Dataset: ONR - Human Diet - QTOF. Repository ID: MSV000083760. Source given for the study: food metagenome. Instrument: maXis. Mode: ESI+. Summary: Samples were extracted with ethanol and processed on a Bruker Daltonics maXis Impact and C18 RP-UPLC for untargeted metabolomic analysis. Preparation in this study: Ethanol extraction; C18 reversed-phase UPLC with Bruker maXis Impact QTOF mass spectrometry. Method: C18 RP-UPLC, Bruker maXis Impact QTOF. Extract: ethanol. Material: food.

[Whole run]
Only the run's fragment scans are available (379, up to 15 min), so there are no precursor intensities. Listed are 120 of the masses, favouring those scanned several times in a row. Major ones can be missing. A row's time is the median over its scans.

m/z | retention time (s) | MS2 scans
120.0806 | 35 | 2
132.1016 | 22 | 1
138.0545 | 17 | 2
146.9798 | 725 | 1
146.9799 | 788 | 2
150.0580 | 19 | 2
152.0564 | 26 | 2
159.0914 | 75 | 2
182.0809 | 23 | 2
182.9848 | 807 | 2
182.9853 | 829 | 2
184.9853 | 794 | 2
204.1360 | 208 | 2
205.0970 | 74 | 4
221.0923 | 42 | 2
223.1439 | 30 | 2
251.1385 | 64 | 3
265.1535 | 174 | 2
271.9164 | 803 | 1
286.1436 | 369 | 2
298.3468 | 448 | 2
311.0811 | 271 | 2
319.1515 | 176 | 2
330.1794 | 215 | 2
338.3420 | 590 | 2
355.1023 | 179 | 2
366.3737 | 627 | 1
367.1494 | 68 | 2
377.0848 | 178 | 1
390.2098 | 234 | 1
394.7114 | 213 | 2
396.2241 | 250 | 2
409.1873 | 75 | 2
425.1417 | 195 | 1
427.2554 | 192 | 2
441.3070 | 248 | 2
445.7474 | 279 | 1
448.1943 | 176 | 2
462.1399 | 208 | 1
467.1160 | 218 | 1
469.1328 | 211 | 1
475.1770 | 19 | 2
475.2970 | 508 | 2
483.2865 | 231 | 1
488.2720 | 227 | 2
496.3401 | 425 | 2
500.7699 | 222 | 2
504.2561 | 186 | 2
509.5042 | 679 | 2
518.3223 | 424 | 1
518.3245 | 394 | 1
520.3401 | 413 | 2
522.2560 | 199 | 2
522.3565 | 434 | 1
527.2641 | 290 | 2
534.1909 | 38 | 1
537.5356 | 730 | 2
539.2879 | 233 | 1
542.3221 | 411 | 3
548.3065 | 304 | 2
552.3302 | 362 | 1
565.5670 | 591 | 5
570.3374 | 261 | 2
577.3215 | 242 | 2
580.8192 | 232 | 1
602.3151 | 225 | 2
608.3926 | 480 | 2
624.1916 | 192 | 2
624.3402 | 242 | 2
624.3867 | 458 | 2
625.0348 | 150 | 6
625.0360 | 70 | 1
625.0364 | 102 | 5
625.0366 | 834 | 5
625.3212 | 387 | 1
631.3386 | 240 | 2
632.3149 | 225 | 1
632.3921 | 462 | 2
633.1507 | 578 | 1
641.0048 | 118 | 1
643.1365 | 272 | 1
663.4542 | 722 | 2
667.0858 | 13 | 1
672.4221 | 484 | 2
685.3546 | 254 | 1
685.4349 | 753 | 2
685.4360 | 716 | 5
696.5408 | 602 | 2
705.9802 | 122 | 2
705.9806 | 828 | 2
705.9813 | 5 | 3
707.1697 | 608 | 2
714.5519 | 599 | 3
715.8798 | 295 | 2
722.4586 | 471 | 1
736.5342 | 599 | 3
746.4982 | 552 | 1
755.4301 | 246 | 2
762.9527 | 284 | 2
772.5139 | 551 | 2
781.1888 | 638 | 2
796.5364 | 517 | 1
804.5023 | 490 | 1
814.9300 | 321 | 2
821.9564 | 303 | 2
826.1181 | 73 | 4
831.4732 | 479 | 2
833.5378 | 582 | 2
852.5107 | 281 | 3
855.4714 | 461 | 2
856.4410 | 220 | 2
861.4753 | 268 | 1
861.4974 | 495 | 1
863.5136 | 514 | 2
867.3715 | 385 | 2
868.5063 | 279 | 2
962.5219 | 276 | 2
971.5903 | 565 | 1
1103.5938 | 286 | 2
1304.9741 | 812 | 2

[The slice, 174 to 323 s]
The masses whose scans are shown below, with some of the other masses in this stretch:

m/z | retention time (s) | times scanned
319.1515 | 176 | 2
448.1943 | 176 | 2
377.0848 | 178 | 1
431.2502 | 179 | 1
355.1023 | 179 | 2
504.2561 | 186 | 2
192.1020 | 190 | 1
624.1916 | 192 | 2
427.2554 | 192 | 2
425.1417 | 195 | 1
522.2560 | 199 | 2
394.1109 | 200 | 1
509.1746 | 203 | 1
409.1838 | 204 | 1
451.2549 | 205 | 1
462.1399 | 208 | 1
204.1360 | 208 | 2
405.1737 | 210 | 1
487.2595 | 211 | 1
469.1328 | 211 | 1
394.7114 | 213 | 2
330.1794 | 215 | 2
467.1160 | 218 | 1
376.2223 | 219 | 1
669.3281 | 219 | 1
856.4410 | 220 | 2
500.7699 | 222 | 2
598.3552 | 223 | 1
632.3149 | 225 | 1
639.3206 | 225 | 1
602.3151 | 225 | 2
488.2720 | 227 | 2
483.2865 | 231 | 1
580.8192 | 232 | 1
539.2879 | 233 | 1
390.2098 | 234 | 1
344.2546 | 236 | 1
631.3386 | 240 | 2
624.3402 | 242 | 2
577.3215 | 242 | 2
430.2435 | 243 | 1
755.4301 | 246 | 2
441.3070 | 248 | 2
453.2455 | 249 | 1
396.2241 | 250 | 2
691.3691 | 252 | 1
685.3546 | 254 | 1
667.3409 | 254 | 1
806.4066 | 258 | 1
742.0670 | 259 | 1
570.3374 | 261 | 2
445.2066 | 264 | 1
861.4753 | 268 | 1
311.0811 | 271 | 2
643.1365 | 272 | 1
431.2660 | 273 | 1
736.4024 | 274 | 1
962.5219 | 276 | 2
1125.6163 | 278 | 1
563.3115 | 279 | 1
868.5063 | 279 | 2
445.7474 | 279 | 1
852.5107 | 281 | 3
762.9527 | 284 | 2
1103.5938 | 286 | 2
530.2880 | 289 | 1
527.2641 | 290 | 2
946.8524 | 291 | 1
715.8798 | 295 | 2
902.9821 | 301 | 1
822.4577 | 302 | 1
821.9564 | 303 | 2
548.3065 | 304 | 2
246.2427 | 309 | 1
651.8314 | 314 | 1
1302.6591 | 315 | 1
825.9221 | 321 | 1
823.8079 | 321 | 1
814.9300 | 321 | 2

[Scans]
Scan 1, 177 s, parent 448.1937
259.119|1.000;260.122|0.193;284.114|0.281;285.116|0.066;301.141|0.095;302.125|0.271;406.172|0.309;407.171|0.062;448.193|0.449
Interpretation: Assigned product ions: 406.172 C18H24N5O6+, 259.119 C13H15N4O2+. Tentatively NC1=NC2NCC(CNc3ccc(C(=O)NC(CCC(=O)O)C(=O)O)cc3)NC2C(=O)N1 (C19H25N7O6, [M+H]+). Likely class: Carboxylic acids and derivatives.
Possible structures for C19H25N7O6 [M+H]+ (probability):
- NC1=NC2NCC(CNc3ccc(C(=O)NC(CCC(=O)O)C(=O)O)cc3)NC2C(=O)N1 0.58
- none of these 0.42

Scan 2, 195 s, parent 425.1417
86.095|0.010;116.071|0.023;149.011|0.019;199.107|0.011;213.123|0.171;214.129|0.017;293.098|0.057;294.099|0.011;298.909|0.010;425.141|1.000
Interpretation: Neutral losses: C5H8O4 to 293.098. Fragments with one fitting formula: 116.071 C5H10NO2+, 86.095 C5H12N+.

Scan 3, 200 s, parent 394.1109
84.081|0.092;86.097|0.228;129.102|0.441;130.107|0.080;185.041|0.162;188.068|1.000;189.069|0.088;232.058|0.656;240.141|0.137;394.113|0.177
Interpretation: Assigned ions: 232.058 C10H11NNaO4+, 188.068 C9H11NNaO2+. Ion C16H21NNaO9+, likely [M+Na]+ of C16H21NO9; structure open.
Possible structures for C16H21NO9 [M+Na]+ (probability):
- O=C(NC(Cc1ccccc1)C(=O)O)OC1OC(CO)C(O)C(O)C1O 0.45
- none of these 0.55

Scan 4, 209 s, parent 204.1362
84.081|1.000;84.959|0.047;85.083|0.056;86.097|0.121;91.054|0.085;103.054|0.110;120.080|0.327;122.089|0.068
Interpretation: Fragments with one fitting formula: 120.080 C8H10N+, 91.054 C7H7+, 86.097 C5H12N+, 84.081 C5H10N+. Possible markers: 120.080 (phenylalanine immonium), 84.081 (lysine or pipecolate immonium).

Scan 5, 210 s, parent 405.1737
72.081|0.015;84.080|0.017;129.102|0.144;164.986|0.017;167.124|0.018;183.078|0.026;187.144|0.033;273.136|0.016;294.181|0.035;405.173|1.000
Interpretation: Ion formula probably C17H26N4NaO6+. This ion alone may not settle the call.

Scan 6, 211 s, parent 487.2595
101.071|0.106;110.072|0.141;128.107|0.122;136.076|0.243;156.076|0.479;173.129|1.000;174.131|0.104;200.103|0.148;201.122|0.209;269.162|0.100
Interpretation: Fragments with one fitting formula: 156.076 C6H10N3O2+, 136.076 C8H10NO+, 101.071 C4H9N2O+. Possible markers: 136.076 (tyrosine immonium).

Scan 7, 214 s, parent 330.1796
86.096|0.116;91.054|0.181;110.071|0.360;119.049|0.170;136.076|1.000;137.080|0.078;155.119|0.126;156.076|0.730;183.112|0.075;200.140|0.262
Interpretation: Fragments with one fitting formula: 156.076 C6H10N3O2+, 136.076 C8H10NO+, 110.071 C5H8N3+, 91.054 C7H7+, 86.096 C5H12N+. Possible markers: 136.076 (tyrosine immonium), 110.071 (histidine immonium), 91.054 (benzyl or tropylium).

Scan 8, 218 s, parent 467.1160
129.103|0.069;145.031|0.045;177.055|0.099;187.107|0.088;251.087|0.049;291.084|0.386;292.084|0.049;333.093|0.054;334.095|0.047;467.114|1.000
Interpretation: Neutral losses: C6H8O6 to 291.084. Fragments with one fitting formula: 129.103 C6H13N2O+.

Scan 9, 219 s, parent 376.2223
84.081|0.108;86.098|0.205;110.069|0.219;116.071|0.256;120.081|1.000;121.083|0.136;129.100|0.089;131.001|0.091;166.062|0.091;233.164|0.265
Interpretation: Peaks explained: 233.164 C14H21N2O+, 120.081 C8H10N+, 116.071 C5H10NO2+, 84.081 C5H10N+. Tentatively Leu-Phe-Pro, CC(C)CC(N)C(=O)NC(Cc1ccccc1)C(=O)N1CCCC1C(=O)O or a related isomer (C20H29N3O4, [M+H]+).
Possible structures for C20H29N3O4 [M+H]+ (probability):
- Leu-Phe-Pro, CC(C)CC(N)C(=O)NC(Cc1ccccc1)C(=O)N1CCCC1C(=O)O 0.25
- Ile-Phe-Pro, CCC(C)C(N)C(=O)NC(Cc1ccccc1)C(=O)N1CCCC1C(=O)O 0.09
- Phe-Leu-Pro, CC(C)CC(NC(=O)C(N)Cc1ccccc1)C(=O)N1CCCC1C(=O)O 0.04
- Phe-Ile-Pro, CCC(C)C(NC(=O)C(N)Cc1ccccc1)C(=O)N1CCCC1C(=O)O 0.04
- none of these 0.58

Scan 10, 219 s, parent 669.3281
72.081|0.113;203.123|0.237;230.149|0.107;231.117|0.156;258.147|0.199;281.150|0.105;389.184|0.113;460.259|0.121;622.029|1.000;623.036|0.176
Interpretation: Fragments with one fitting formula: 72.081 C4H10N+.

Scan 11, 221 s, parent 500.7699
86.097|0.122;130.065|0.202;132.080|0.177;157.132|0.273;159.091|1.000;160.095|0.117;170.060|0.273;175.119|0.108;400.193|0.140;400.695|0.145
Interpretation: Fragments with one fitting formula: 159.091 C10H11N2+, 132.080 C9H10N+, 130.065 C9H8N+, 86.097 C5H12N+. Possible markers: 159.091 (tryptophan immonium), 130.065 (indole methylene).

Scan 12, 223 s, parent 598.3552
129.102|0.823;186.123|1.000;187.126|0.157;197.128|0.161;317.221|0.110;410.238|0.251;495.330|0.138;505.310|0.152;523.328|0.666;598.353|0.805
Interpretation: Ion C27H48N7O8+, likely [M+H]+ of C27H47N7O8; structure open.

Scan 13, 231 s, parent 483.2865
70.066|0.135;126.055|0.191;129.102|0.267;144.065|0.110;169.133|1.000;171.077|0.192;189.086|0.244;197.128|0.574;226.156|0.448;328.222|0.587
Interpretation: Tentative formulas, best first: C28H39N2O5+ 0.11. Fragments with one fitting formula: 144.065 C6H10NO3+, 129.102 C6H13N2O+, 126.055 C6H8NO2+, 70.066 C4H8N+.

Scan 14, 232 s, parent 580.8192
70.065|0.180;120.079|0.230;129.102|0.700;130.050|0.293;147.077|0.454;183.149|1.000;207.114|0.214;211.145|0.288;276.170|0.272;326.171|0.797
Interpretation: Fragments with one fitting formula: 130.050 C5H8NO3+, 70.065 C4H8N+. Possible markers: 70.065 (proline immonium).

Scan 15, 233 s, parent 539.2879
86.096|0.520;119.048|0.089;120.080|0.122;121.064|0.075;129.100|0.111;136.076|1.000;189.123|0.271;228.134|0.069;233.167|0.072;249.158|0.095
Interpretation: Fragments with one fitting formula: 120.080 C8H10N+, 86.096 C5H12N+. Possible markers: 86.096 (leucine or isoleucine immonium).

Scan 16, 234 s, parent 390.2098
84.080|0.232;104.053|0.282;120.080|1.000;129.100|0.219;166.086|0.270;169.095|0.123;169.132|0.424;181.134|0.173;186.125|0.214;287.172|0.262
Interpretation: Fragments with one fitting formula: 120.080 C8H10N+, 84.080 C5H10N+. Possible markers: 120.080 (phenylalanine immonium), 84.080 (lysine or pipecolate immonium).

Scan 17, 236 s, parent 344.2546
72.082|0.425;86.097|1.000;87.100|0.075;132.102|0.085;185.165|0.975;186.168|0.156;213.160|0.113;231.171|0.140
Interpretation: Fragment formulas: 185.165 C10H21N2O+, 86.097 C5H12N+. Ion C17H34N3O4+, likely [M+H]+ of C17H33N3O4; structure open. Likely class: Polypeptides.
Possible structures for C17H33N3O4 [M+H]+ (probability):
- Val-Ile-Ile, CCC(C)C(NC(=O)C(NC(=O)C(N)C(C)C)C(C)CC)C(=O)O 0.06
- Val-Ile-Leu, CCC(C)C(NC(=O)C(N)C(C)C)C(=O)NC(CC(C)C)C(=O)O 0.04
- Val-Leu-Ile, CCC(C)C(NC(=O)C(CC(C)C)NC(=O)C(N)C(C)C)C(=O)O 0.03
- none of these 0.87

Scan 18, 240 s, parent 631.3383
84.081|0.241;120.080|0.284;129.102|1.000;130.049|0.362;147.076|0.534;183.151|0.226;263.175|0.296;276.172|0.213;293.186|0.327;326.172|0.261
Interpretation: Fragments with one fitting formula: 147.076 C5H11N2O3+, 130.049 C5H8NO3+, 129.102 C6H13N2O+, 120.080 C8H10N+, 84.081 C5H10N+. Possible markers: 120.080 (phenylalanine immonium), 84.081 (lysine or pipecolate immonium).

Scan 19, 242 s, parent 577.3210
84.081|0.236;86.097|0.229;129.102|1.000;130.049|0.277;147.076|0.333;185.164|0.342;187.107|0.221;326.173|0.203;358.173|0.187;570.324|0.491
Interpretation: Fragments with one fitting formula: 147.076 C5H11N2O3+, 130.049 C5H8NO3+, 86.097 C5H12N+, 84.081 C5H10N+. Possible markers: 86.097 (leucine or isoleucine immonium), 84.081 (lysine or pipecolate immonium).

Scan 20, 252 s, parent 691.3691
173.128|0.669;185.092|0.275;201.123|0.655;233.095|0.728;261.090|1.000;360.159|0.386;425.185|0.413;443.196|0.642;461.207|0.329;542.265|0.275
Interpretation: No confident match or formula.

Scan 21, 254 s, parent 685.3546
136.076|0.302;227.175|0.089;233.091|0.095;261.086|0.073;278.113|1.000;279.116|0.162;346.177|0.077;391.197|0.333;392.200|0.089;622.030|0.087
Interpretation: Ion C34H49N6O9+, likely [M+H]+ of C34H48N6O9; structure open. This scan alone may not settle the call.

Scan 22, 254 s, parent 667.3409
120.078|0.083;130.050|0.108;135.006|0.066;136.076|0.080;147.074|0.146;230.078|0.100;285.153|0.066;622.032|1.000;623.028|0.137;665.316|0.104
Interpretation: Fragments with one fitting formula: 136.076 C8H10NO+, 130.050 C5H8NO3+.

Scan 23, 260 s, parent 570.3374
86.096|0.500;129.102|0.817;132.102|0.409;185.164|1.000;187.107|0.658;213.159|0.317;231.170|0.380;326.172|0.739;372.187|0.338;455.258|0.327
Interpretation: Fragments with one fitting formula: 132.102 C6H14NO2+, 86.096 C5H12N+. Possible markers: 86.096 (leucine or isoleucine immonium).

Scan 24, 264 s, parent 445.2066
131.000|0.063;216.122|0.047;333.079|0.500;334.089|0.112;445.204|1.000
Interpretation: Ion formula probably C19H34NaO10+. This scan alone may not settle the call.
Possible structures for C19H34O10 [M+Na]+ (probability):
- 1-Octen-3-yl primeveroside, C=CC(CCCCC)OC1OC(COC2OCC(O)C(O)C2O)C(O)C(O)C1O 0.18
- none of these 0.82

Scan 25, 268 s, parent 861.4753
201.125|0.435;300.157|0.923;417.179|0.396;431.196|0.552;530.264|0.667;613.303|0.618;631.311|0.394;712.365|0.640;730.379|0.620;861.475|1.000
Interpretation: Ion C38H69N8O12S+, likely [M+H]+ of C38H68N8O12S; structure open.

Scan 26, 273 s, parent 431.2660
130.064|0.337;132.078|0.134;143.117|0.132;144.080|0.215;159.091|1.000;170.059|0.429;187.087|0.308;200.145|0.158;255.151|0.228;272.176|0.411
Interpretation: Fragments: 170.059 C11H8NO+, 159.091 C10H11N2+. Tentatively CCC(C)C(NC(=O)C(N)Cc1c[nH]c2ccccc12)C(=O)NC(CC(C)C)C(=O)O or a related isomer (C23H34N4O4, [M+H]+).
Possible structures for C23H34N4O4 [M+H]+ (probability):
- CCC(C)C(NC(=O)C(N)Cc1c[nH]c2ccccc12)C(=O)NC(CC(C)C)C(=O)O 0.13
- CCC(C)C(NC(=O)C(CC(C)C)NC(=O)C(N)Cc1c[nH]c2ccccc12)C(=O)O 0.11
- CCC(C)C(NC(=O)C(NC(=O)C(N)Cc1c[nH]c2ccccc12)C(C)CC)C(=O)O 0.09
- CC(C)CC(NC(=O)C(CC(C)C)NC(=O)C(N)Cc1c[nH]c2ccccc12)C(=O)O 0.09
- none of these 0.58

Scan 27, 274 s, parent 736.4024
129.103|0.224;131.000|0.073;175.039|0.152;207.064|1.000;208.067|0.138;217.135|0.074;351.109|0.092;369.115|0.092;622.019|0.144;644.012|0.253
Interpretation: Fragments with one fitting formula: 129.103 C6H13N2O+.

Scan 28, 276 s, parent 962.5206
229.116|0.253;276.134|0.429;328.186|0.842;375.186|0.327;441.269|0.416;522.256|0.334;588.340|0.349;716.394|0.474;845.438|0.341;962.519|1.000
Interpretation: Ion C42H76N9O14S+, likely [M+H]+ of C42H75N9O14S; structure open. This scan alone may not settle the call.

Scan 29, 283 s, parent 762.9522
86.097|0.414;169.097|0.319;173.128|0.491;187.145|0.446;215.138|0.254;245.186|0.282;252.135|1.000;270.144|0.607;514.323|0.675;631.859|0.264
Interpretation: Fragments with one fitting formula: 86.097 C5H12N+. Possible markers: 86.097 (leucine or isoleucine immonium).

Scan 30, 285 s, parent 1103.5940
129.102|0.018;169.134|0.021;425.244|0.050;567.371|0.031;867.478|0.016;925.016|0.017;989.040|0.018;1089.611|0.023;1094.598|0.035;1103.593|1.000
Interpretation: Fragments with one fitting formula: 169.134 C9H17N2O+, 129.102 C6H13N2O+.

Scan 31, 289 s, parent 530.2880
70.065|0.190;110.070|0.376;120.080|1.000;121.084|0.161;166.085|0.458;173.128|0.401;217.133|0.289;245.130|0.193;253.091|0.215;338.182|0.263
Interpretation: Fragments with one fitting formula: 120.080 C8H10N+, 110.070 C5H8N3+, 70.065 C4H8N+. Possible markers: 120.080 (phenylalanine immonium), 110.070 (histidine immonium), 70.065 (proline immonium).

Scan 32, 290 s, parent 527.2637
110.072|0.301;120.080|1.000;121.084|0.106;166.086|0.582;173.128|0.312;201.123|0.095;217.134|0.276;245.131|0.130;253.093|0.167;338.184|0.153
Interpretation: Fragments with one fitting formula: 120.080 C8H10N+. Possible markers: 120.080 (phenylalanine immonium).

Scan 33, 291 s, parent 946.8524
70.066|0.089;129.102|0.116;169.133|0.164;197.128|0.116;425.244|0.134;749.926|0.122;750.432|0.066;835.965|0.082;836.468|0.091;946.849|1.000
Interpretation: Fragments with one fitting formula: 129.102 C6H13N2O+, 70.066 C4H8N+. Possible markers: 70.066 (proline immonium).

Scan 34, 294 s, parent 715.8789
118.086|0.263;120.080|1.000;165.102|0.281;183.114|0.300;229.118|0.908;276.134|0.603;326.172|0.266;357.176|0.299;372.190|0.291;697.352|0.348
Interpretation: Fragments with one fitting formula: 165.102 C9H13N2O+, 120.080 C8H10N+, 118.086 C5H12NO2+. Possible markers: 120.080 (phenylalanine immonium).

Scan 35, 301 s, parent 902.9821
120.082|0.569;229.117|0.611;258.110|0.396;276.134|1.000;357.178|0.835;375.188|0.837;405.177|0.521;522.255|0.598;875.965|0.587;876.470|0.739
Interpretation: Fragments with one fitting formula: 120.082 C8H10N+. Possible markers: 120.082 (phenylalanine immonium).

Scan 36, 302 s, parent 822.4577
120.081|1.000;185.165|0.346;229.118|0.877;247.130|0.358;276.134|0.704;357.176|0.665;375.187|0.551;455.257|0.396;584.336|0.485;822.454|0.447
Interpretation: Fragments with one fitting formula: 120.081 C8H10N+. Possible markers: 120.081 (phenylalanine immonium).

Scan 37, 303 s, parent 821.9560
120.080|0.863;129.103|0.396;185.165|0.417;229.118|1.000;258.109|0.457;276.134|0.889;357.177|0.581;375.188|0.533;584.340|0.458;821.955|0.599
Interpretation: Fragments with one fitting formula: 129.103 C6H13N2O+, 120.080 C8H10N+. Possible markers: 120.080 (phenylalanine immonium).

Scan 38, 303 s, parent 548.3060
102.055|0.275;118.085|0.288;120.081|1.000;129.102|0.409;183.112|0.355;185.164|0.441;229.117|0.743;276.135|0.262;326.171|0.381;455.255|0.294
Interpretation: Fragments with one fitting formula: 120.081 C8H10N+, 118.085 C5H12NO2+, 102.055 C4H8NO2+. Possible markers: 120.081 (phenylalanine immonium).

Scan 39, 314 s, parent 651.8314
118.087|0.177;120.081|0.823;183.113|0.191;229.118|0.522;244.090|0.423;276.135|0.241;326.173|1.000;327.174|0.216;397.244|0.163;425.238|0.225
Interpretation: Fragments with one fitting formula: 120.081 C8H10N+, 118.087 C5H12NO2+. Possible markers: 120.081 (phenylalanine immonium).

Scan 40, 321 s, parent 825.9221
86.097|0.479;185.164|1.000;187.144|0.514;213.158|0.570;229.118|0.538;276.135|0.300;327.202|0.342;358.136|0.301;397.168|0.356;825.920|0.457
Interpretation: Fragments with one fitting formula: 86.097 C5H12N+. Possible markers: 86.097 (leucine or isoleucine immonium).

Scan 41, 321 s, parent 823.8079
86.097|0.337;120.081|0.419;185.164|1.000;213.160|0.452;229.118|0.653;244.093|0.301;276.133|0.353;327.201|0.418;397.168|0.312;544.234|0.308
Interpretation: Fragments with one fitting formula: 120.081 C8H10N+, 86.097 C5H12N+. Possible markers: 120.081 (phenylalanine immonium), 86.097 (leucine or isoleucine immonium).

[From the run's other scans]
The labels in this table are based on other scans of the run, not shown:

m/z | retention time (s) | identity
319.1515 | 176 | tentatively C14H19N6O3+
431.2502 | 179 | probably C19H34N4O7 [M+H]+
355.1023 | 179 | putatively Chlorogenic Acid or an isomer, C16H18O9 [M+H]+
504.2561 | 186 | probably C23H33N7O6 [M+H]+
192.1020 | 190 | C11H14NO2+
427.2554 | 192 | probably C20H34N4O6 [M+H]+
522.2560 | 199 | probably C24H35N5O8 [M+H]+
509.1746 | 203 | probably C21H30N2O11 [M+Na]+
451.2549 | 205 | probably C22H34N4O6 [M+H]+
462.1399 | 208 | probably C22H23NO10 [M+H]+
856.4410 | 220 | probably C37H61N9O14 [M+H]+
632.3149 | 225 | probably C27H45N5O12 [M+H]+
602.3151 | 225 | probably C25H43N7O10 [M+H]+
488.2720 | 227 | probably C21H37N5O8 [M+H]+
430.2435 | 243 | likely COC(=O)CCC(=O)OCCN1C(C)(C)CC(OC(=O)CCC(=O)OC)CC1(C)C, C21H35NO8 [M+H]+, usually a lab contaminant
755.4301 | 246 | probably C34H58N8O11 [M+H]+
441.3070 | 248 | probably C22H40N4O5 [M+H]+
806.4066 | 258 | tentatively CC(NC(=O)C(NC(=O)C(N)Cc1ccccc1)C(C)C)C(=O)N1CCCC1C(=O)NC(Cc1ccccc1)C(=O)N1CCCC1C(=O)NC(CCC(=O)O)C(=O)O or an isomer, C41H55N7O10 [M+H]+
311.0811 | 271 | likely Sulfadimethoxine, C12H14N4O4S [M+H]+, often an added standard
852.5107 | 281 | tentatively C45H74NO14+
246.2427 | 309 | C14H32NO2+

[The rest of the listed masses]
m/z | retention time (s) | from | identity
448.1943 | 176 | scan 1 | tentatively NC1=NC2NCC(CNc3ccc(C(=O)NC(CCC(=O)O)C(=O)O)cc3)NC2C(=O)N1, C19H25N7O6 [M+H]+
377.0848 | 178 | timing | probably [M+Na]+ of the molecule that gives 355.1023 (putatively Chlorogenic Acid or an isomer)
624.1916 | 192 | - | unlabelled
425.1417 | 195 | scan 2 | unlabelled
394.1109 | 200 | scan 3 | probably C16H21NO9 [M+Na]+
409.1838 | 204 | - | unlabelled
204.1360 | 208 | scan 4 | unlabelled
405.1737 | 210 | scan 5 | tentatively C17H26N4NaO6+
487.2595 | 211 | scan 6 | unlabelled
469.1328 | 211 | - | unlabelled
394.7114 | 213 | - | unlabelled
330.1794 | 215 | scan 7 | unlabelled
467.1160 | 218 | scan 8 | unlabelled
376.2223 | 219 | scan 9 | tentatively Leu-Phe-Pro or an isomer, C20H29N3O4 [M+H]+
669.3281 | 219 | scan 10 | unlabelled
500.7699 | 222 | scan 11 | unlabelled
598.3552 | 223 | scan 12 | probably C27H47N7O8 [M+H]+
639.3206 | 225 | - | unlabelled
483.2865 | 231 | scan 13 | unlabelled
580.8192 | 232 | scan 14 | unlabelled
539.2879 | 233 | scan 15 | unlabelled
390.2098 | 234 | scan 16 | unlabelled
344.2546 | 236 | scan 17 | probably C17H33N3O4 [M+H]+
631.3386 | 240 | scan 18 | unlabelled
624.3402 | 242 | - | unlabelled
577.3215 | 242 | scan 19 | unlabelled
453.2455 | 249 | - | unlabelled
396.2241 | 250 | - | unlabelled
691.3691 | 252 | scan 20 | unlabelled
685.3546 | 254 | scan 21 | probably C34H48N6O9 [M+H]+
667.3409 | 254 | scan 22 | unlabelled
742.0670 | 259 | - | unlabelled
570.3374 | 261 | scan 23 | unlabelled
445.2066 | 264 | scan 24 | tentatively C19H34NaO10+
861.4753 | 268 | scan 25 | probably C38H68N8O12S [M+H]+
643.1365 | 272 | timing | probably [2M+Na]+ of the molecule that gives 311.0811 (likely Sulfadimethoxine), often an added standard
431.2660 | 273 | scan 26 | tentatively CCC(C)C(NC(=O)C(N)Cc1c[nH]c2ccccc12)C(=O)NC(CC(C)C)C(=O)O or an isomer, C23H34N4O4 [M+H]+
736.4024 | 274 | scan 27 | unlabelled
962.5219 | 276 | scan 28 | probably C42H75N9O14S [M+H]+
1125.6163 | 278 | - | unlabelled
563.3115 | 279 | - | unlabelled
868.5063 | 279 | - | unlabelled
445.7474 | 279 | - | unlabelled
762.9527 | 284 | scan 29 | unlabelled
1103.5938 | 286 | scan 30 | unlabelled
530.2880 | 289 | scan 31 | unlabelled
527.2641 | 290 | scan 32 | unlabelled
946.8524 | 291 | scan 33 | unlabelled
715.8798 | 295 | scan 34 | unlabelled
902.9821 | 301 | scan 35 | unlabelled
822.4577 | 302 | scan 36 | unlabelled
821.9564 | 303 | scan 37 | unlabelled
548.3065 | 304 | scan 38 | unlabelled
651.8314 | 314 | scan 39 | unlabelled
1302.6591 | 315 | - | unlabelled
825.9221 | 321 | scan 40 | unlabelled
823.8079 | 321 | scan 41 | unlabelled
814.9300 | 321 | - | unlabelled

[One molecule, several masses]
- At 179 s, 2 masses probably come from one molecule, putatively Chlorogenic Acid or an isomer (C16H18O9): 355.1023 [M+H]+ and 377.0848 [M+Na]+.
- At 271 s, 2 masses probably come from one molecule, likely Sulfadimethoxine (C12H14N4O4S), often an added standard: 311.0811 [M+H]+ and 643.1365 [2M+Na]+.